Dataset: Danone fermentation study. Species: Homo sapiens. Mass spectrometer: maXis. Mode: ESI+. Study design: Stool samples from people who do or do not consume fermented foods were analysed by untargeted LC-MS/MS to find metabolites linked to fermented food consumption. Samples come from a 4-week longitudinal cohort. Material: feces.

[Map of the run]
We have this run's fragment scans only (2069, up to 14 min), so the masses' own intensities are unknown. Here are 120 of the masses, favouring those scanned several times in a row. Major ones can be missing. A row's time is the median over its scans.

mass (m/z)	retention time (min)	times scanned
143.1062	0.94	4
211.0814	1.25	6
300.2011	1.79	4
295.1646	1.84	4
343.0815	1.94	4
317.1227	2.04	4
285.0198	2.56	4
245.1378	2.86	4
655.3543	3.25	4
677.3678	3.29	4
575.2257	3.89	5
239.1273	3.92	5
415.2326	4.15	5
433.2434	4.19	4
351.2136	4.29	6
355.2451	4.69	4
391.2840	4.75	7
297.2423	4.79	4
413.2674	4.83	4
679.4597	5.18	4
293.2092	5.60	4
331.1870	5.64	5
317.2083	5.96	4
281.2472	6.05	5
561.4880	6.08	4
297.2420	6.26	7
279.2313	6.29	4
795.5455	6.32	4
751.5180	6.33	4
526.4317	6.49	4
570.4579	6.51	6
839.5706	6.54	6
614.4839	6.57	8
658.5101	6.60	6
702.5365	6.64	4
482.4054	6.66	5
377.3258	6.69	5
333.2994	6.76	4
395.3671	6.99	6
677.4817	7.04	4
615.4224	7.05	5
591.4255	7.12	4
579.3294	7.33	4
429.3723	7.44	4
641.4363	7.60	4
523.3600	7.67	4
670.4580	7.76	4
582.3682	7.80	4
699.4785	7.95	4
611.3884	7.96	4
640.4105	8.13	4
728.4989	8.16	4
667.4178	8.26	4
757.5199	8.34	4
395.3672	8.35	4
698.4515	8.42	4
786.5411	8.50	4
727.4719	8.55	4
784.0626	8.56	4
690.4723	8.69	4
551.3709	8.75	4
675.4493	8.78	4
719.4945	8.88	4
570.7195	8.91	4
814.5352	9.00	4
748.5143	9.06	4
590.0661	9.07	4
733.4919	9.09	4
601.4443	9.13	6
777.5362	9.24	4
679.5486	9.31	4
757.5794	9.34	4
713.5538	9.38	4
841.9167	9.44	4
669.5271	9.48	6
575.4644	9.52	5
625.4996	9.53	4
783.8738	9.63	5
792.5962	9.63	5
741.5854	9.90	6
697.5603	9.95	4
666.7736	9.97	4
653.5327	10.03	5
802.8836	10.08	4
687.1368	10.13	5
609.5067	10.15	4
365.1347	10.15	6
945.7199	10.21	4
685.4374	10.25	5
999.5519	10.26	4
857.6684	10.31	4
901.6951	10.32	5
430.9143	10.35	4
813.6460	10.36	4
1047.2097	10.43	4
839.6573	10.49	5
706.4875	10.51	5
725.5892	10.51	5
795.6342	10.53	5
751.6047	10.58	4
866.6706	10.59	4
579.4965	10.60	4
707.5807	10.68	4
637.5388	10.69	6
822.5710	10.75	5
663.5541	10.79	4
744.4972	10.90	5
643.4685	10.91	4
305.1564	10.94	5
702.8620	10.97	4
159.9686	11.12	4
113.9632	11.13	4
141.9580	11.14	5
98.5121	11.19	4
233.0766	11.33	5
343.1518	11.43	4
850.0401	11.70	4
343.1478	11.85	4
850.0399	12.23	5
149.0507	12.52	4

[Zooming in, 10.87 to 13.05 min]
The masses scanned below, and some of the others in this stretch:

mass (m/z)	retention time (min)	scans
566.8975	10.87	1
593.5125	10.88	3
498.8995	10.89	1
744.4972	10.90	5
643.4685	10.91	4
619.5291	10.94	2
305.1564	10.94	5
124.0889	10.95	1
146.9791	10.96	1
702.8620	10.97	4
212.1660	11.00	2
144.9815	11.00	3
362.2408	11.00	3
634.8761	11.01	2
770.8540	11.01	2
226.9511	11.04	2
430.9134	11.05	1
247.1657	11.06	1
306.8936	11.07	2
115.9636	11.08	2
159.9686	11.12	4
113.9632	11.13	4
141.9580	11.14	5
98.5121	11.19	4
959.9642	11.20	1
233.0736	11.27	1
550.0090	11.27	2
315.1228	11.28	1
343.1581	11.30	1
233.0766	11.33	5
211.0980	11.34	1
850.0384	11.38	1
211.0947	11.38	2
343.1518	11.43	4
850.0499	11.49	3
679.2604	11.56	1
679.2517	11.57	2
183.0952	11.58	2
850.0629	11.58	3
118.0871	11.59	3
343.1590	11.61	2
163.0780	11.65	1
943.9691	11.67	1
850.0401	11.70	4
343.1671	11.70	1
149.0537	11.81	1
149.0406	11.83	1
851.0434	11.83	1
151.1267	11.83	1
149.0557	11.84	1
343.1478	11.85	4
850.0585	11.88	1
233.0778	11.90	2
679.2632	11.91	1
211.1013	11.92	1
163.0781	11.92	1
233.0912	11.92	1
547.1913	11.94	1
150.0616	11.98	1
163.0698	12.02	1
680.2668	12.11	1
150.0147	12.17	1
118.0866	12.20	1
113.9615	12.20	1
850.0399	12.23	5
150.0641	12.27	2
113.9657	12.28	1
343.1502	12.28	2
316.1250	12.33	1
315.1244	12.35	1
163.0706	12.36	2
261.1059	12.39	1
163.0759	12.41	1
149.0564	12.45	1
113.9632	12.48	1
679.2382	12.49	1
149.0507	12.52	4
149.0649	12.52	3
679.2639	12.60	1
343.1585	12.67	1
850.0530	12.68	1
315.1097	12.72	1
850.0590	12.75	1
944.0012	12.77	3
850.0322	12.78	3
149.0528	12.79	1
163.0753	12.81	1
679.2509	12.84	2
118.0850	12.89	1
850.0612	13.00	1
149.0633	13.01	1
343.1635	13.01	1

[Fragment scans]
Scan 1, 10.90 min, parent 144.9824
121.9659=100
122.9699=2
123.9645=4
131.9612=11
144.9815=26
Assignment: Reads as inorganic or metal-containing ion. Confidence 0.80.

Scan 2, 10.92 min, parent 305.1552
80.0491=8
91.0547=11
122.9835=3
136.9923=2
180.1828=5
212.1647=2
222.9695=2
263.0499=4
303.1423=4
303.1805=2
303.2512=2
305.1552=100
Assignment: Low-mass fragments fit 91.0547 C7H7+, 80.0491 C5H6N+.

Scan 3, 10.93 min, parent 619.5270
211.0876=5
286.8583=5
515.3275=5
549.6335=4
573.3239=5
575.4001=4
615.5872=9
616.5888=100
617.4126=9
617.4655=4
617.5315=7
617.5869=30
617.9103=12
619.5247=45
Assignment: Reads as inorganic or metal-containing ion. This scan alone may not settle the call. Confidence 0.78.

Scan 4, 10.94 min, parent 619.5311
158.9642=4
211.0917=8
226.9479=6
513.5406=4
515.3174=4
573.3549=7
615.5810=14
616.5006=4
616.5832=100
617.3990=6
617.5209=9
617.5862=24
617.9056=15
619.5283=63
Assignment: Reads as inorganic or metal-containing ion. Confidence 0.80.

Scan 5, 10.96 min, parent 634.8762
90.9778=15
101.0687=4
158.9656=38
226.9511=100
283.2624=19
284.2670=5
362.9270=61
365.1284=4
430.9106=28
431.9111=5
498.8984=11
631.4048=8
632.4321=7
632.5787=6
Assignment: Reads as salt cluster ion. Confidence 0.80.

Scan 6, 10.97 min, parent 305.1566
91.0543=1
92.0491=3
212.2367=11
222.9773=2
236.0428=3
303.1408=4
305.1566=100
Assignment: Low-mass fragments fit 92.0491 C6H6N+, 91.0543 C7H7+.

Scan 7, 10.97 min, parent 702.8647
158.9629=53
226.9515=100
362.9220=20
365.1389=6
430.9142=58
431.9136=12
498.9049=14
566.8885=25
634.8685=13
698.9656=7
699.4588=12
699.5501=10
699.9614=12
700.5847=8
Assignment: Reads as salt cluster ion. Confidence 0.91.

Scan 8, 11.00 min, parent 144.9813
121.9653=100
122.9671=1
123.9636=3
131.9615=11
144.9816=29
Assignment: Reads as inorganic or metal-containing ion. Confidence 0.80.

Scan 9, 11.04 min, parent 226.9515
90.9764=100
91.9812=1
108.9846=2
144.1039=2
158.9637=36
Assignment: Reads as salt cluster ion. Confidence 0.80.

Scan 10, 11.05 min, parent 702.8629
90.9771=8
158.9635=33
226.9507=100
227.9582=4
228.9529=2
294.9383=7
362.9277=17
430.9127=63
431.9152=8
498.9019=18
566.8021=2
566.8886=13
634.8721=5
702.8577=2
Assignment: Reads as salt cluster ion. Confidence 0.91.

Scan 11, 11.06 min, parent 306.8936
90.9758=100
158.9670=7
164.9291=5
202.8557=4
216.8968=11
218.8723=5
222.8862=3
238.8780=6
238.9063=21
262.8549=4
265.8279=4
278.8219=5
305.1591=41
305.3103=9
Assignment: Reads as inorganic or metal-containing ion. Confidence 0.80.

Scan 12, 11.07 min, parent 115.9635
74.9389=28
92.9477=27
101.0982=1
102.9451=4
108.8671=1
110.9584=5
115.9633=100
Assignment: Reads as inorganic or metal-containing ion. Confidence 0.80.

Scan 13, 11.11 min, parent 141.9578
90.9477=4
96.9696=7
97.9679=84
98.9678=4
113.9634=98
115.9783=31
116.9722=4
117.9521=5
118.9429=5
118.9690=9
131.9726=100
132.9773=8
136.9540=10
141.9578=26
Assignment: Reads as inorganic or metal-containing ion. Confidence 0.80.

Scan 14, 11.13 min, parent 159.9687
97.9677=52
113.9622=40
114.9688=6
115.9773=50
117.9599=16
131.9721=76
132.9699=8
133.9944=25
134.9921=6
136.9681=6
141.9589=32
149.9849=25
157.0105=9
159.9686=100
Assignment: Reads as inorganic or metal-containing ion. Confidence 0.80.

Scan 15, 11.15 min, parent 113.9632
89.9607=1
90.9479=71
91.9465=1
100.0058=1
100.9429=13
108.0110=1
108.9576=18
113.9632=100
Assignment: Reads as inorganic or metal-containing ion. Confidence 0.80.

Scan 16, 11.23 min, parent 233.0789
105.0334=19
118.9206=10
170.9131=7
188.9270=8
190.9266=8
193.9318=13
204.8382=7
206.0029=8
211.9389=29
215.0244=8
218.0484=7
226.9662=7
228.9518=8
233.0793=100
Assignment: Tentative composition C11H14NaO4+. This ion alone may not settle the call.

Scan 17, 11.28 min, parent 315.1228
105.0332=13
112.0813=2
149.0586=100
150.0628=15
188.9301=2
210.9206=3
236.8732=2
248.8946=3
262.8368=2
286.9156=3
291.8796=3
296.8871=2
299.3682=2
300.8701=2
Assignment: Likely Diethylene glycol dibenzoate, O=C(OCCOCCOC(=O)c1ccccc1)c1ccccc1 (C18H18O5, [M+H]+). This scan alone may not settle the call. Confidence 0.83.
Ranked candidates for C18H18O5 [M+H]+:
  0.83 Diethylene glycol dibenzoate, O=C(OCCOCCOC(=O)c1ccccc1)c1ccccc1
  0.17 other
Peak assignments:
  149.0586 C9H9O2+
  105.0332 C7H5O+ benzoyl

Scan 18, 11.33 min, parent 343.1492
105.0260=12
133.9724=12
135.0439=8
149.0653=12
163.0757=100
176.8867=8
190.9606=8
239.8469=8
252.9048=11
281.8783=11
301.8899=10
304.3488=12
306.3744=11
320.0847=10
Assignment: Tentative composition C19H23N2O2S+. This scan alone may not settle the call. Confidence 0.72.
Peak assignments:
  163.0757 C10H11O2+
  135.0439 C8H7O2+

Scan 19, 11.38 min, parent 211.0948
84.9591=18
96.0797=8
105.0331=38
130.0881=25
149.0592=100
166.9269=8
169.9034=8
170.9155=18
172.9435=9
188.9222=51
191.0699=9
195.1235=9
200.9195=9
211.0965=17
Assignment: Tentative composition C9H16NaO4+. This spectrum alone may not be enough to confirm it.

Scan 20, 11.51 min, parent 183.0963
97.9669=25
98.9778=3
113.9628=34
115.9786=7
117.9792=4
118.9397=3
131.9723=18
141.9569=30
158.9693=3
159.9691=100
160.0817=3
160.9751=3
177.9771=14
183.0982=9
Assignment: Reads as inorganic or metal-containing ion. Confidence 0.80.

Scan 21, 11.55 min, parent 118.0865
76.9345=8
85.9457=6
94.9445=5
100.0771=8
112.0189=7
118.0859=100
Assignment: Tentative composition C5H12NO2+.

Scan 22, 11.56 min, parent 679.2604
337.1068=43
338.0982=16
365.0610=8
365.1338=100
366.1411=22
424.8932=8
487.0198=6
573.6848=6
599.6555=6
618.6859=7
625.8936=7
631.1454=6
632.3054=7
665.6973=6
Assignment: Tentative formulas, best first: C33H43O15+, score 0.23.

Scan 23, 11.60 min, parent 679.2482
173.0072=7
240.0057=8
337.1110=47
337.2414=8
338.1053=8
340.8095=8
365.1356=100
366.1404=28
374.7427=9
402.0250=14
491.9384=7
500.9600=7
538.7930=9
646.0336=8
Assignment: Tentative composition C35H35N8O5S+. This scan alone may not settle the call. Confidence 0.73.
Ranked candidates for C35H34N8O5S [M+H]+:
  0.21 [C-]#[N+]C(=Cc1cc2c(s1)-c1ccc(N(C)CCOC(=O)NCc3ccc(COc4nc(N)nc5nc[nH]c45)cc3)cc1C2(C)C)C(=O)OC
  0.11 COC(=O)C(C#N)=Cc1cc2c(s1)-c1ccc(N(C)CCOC(=O)NCc3ccc(COc4nc(N)nc5nc[nH]c45)cc3)cc1C2(C)C
  0.68 other

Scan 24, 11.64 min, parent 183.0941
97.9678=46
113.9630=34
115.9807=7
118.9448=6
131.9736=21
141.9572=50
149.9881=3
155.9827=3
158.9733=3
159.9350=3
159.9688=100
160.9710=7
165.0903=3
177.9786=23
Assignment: Reads as inorganic or metal-containing ion. Confidence 0.80.

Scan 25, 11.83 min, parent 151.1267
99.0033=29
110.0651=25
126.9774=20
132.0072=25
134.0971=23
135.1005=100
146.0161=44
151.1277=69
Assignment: No annotation.

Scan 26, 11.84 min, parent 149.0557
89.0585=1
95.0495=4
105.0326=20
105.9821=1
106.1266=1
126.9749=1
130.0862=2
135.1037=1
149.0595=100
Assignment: Low-mass fragments fit 95.0495 C6H7O+.

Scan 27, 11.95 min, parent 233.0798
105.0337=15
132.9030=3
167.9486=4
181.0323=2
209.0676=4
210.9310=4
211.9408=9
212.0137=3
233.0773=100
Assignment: Tentative composition C11H14NaO4+. This scan alone may not settle the call.

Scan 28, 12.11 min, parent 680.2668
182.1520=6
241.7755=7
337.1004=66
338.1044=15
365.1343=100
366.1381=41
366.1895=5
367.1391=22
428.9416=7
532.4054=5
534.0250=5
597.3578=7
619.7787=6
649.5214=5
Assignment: Tentative formulas, best first: C34H43NNaO12+, score 0.15.

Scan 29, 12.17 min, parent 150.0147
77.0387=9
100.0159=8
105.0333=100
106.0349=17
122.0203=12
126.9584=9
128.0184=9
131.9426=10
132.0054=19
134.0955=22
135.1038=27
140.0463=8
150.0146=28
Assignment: Losses from the precursor: CO to 122.0203. Low-mass fragments fit 77.0387 C6H5+.

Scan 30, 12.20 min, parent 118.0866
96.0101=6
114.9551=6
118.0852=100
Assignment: Tentative composition C5H12NO2+. This scan alone may not settle the call.

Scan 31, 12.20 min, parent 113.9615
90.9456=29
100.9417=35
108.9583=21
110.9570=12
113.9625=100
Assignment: Reads as inorganic or metal-containing ion. This scan alone may not settle the call. Confidence 0.62.

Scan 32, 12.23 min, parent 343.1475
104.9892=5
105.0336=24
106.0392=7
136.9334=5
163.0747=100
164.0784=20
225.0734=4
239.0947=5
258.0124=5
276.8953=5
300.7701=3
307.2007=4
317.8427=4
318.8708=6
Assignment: Tentative formulas, best first: C13H24N2NaO7+, score 0.12.

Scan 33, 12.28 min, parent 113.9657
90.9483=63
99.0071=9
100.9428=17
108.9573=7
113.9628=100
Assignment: Reads as inorganic or metal-containing ion. Confidence 0.80.

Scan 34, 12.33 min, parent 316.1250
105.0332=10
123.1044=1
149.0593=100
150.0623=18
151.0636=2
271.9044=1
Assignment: Likely Diethylene glycol dibenzoate, O=C(OCCOCCOC(=O)c1ccccc1)c1ccccc1 (C18H18O5, [M+H]+). What was isolated is the M+1 isotope of that ion. Confidence 0.71.

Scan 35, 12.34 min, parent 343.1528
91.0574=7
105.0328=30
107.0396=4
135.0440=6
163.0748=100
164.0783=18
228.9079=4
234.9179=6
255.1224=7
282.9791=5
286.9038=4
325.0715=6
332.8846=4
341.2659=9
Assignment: Likely Di(propylene glycol) dibenzoate, CC(COCC(C)OC(=O)c1ccccc1)OC(=O)c1ccccc1 or a close isomer (C20H22O5, [M+H]+). Confidence 0.79. Likely class: Benzene and substituted derivatives. This scan alone may not settle the call.
Ranked candidates for C20H22O5 [M+H]+:
  0.39 Di(propylene glycol) dibenzoate, CC(COCC(C)OC(=O)c1ccccc1)OC(=O)c1ccccc1
  0.09 2-(2-benzoyloxypropoxy)propyl benzoate, CC(COC(=O)c1ccccc1)OCC(C)OC(=O)c1ccccc1
  0.08 3-(3-benzoyloxypropoxy)propyl benzoate, O=C(OCCCOCCCOC(=O)c1ccccc1)c1ccccc1
  0.07 2-(1-benzoyloxypropan-2-yloxy)propyl benzoate, CC(COC(=O)c1ccccc1)OC(C)COC(=O)c1ccccc1
  0.37 other
Peak assignments:
  255.1224 C13H19O5+
  163.0748 C10H11O2+
  135.0440 C8H7O2+
  105.0328 C7H5O+

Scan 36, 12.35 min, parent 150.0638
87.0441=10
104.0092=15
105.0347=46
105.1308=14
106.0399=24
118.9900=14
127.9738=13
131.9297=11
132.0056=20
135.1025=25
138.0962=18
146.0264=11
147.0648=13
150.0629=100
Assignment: Low-mass fragments fit 87.0441 C4H7O2+.

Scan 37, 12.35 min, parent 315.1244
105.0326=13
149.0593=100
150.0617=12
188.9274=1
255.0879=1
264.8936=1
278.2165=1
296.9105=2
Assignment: Likely Diethylene glycol dibenzoate, O=C(OCCOCCOC(=O)c1ccccc1)c1ccccc1 or a close isomer (C18H18O5, [M+H]+). Confidence 0.89.
Ranked candidates for C18H18O5 [M+H]+:
  0.42 Diethylene glycol dibenzoate, O=C(OCCOCCOC(=O)c1ccccc1)c1ccccc1
  0.58 other
Peak assignments:
  149.0593 C9H9O2+
  105.0326 C7H5O+

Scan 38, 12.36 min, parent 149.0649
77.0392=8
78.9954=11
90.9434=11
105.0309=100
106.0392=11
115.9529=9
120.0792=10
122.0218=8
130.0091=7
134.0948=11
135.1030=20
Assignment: Unknown.

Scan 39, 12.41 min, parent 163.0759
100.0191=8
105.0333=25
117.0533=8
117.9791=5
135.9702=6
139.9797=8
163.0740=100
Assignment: Tentative composition C10H11O2+. This scan alone may not settle the call.

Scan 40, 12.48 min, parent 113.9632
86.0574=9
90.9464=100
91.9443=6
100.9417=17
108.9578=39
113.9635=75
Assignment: Reads as iron adduct ion (FeC2H4NO+). This scan alone may not settle the call. Confidence 0.95.

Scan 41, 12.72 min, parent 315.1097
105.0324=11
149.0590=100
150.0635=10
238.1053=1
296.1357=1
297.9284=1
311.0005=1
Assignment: Tentative formulas, best first: C15H15N4O4+, score 0.14.

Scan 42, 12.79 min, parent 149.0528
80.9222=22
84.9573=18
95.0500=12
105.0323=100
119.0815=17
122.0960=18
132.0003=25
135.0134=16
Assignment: No annotation.

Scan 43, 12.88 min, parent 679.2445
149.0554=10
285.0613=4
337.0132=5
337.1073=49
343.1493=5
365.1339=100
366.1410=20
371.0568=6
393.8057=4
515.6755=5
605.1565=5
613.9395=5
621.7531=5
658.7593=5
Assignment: Tentative composition C35H35N8O5S+. This scan alone may not settle the call. Confidence 0.73.
Ranked candidates for C35H34N8O5S [M+H]+:
  0.19 [C-]#[N+]C(=Cc1cc2c(s1)-c1ccc(N(C)CCOC(=O)NCc3ccc(COc4nc(N)nc5nc[nH]c45)cc3)cc1C2(C)C)C(=O)OC
  0.07 COC(=O)C(C#N)=Cc1cc2c(s1)-c1ccc(N(C)CCOC(=O)NCc3ccc(COc4nc(N)nc5nc[nH]c45)cc3)cc1C2(C)C
  0.74 other
Peak assignments:
  605.1565 C32H25N6O5S+
  149.0554 C4H9N2O4+

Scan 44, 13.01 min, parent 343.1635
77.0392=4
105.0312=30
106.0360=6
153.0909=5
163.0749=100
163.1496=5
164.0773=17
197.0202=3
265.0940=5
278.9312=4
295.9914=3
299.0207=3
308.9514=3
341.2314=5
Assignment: C19H23N2O4+; most likely C19H22N2O4 as [M+H]+. No structure assigned. This scan alone may not settle the call. Confidence 0.71.
Peak assignments:
  163.0749 C10H11O2+
  153.0909 C9H13O2+

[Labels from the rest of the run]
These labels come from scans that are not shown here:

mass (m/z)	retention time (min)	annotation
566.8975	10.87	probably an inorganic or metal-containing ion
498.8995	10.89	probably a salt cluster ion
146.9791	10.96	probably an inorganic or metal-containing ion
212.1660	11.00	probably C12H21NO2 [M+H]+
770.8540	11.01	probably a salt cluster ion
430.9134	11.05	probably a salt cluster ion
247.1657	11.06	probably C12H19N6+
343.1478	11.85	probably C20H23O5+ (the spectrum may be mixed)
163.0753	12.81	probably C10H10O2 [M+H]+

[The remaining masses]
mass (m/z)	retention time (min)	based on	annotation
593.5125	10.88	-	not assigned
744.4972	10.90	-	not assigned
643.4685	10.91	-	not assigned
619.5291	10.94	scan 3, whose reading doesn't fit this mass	not assigned
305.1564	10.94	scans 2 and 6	not assigned
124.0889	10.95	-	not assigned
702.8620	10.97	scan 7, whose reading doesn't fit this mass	not assigned
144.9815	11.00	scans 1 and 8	probably an inorganic or metal-containing ion
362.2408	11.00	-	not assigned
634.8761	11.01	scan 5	probably a salt cluster ion
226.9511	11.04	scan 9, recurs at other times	probably a salt cluster ion (perhaps background, or a peak's tail)
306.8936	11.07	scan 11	probably an inorganic or metal-containing ion
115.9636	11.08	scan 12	probably an inorganic or metal-containing ion
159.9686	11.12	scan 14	probably an inorganic or metal-containing ion
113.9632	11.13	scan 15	probably an inorganic or metal-containing ion
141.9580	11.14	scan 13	probably an inorganic or metal-containing ion
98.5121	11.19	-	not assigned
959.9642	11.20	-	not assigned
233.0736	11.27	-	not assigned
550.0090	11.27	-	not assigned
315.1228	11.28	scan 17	likely Diethylene glycol dibenzoate, C18H18O5 [M+H]+, usually a lab contaminant
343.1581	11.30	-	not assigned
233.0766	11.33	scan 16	tentatively C11H14NaO4+
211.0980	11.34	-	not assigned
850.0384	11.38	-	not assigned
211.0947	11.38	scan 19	tentatively C9H16NaO4+
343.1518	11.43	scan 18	tentatively C19H23N2O2S+
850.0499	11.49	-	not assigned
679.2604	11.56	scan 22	not assigned
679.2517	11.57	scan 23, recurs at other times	tentatively C35H35N8O5S+ (perhaps background, or a peak's tail)
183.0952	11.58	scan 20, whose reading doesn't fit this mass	not assigned
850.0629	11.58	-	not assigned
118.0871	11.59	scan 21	tentatively C5H12NO2+
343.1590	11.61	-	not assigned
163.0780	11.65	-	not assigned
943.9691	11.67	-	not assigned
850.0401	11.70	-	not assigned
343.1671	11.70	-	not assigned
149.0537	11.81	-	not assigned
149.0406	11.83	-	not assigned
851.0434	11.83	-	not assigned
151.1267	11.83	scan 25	not assigned
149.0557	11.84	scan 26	not assigned
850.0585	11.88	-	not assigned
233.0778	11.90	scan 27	tentatively C11H14NaO4+
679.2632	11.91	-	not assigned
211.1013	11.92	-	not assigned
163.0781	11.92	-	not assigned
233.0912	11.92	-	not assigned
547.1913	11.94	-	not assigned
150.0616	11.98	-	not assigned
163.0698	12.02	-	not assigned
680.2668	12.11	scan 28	not assigned
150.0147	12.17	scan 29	not assigned
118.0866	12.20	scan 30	tentatively C5H12NO2+
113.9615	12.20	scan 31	probably an inorganic or metal-containing ion
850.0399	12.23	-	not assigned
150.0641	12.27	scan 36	not assigned
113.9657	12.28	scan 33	probably an inorganic or metal-containing ion
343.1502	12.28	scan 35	likely Di(propylene glycol) dibenzoate or an isomer, C20H22O5 [M+H]+, usually a lab contaminant
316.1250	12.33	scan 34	perhaps an isotope peak of C18H19O5+
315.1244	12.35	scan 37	likely Diethylene glycol dibenzoate or an isomer, C18H18O5 [M+H]+, usually a lab contaminant
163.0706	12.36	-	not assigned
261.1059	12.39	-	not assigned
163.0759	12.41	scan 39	tentatively C10H11O2+
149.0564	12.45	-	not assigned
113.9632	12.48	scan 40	probably an iron adduct ion
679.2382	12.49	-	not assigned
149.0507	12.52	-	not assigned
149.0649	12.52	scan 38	not assigned
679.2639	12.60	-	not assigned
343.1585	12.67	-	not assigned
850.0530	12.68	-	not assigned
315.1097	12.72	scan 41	not assigned
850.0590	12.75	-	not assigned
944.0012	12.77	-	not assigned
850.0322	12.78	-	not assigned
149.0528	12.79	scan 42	not assigned
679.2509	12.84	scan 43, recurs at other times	tentatively C35H35N8O5S+ (perhaps background, or a peak's tail)
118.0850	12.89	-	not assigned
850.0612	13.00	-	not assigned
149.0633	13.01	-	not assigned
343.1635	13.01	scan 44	probably C19H22N2O4 [M+H]+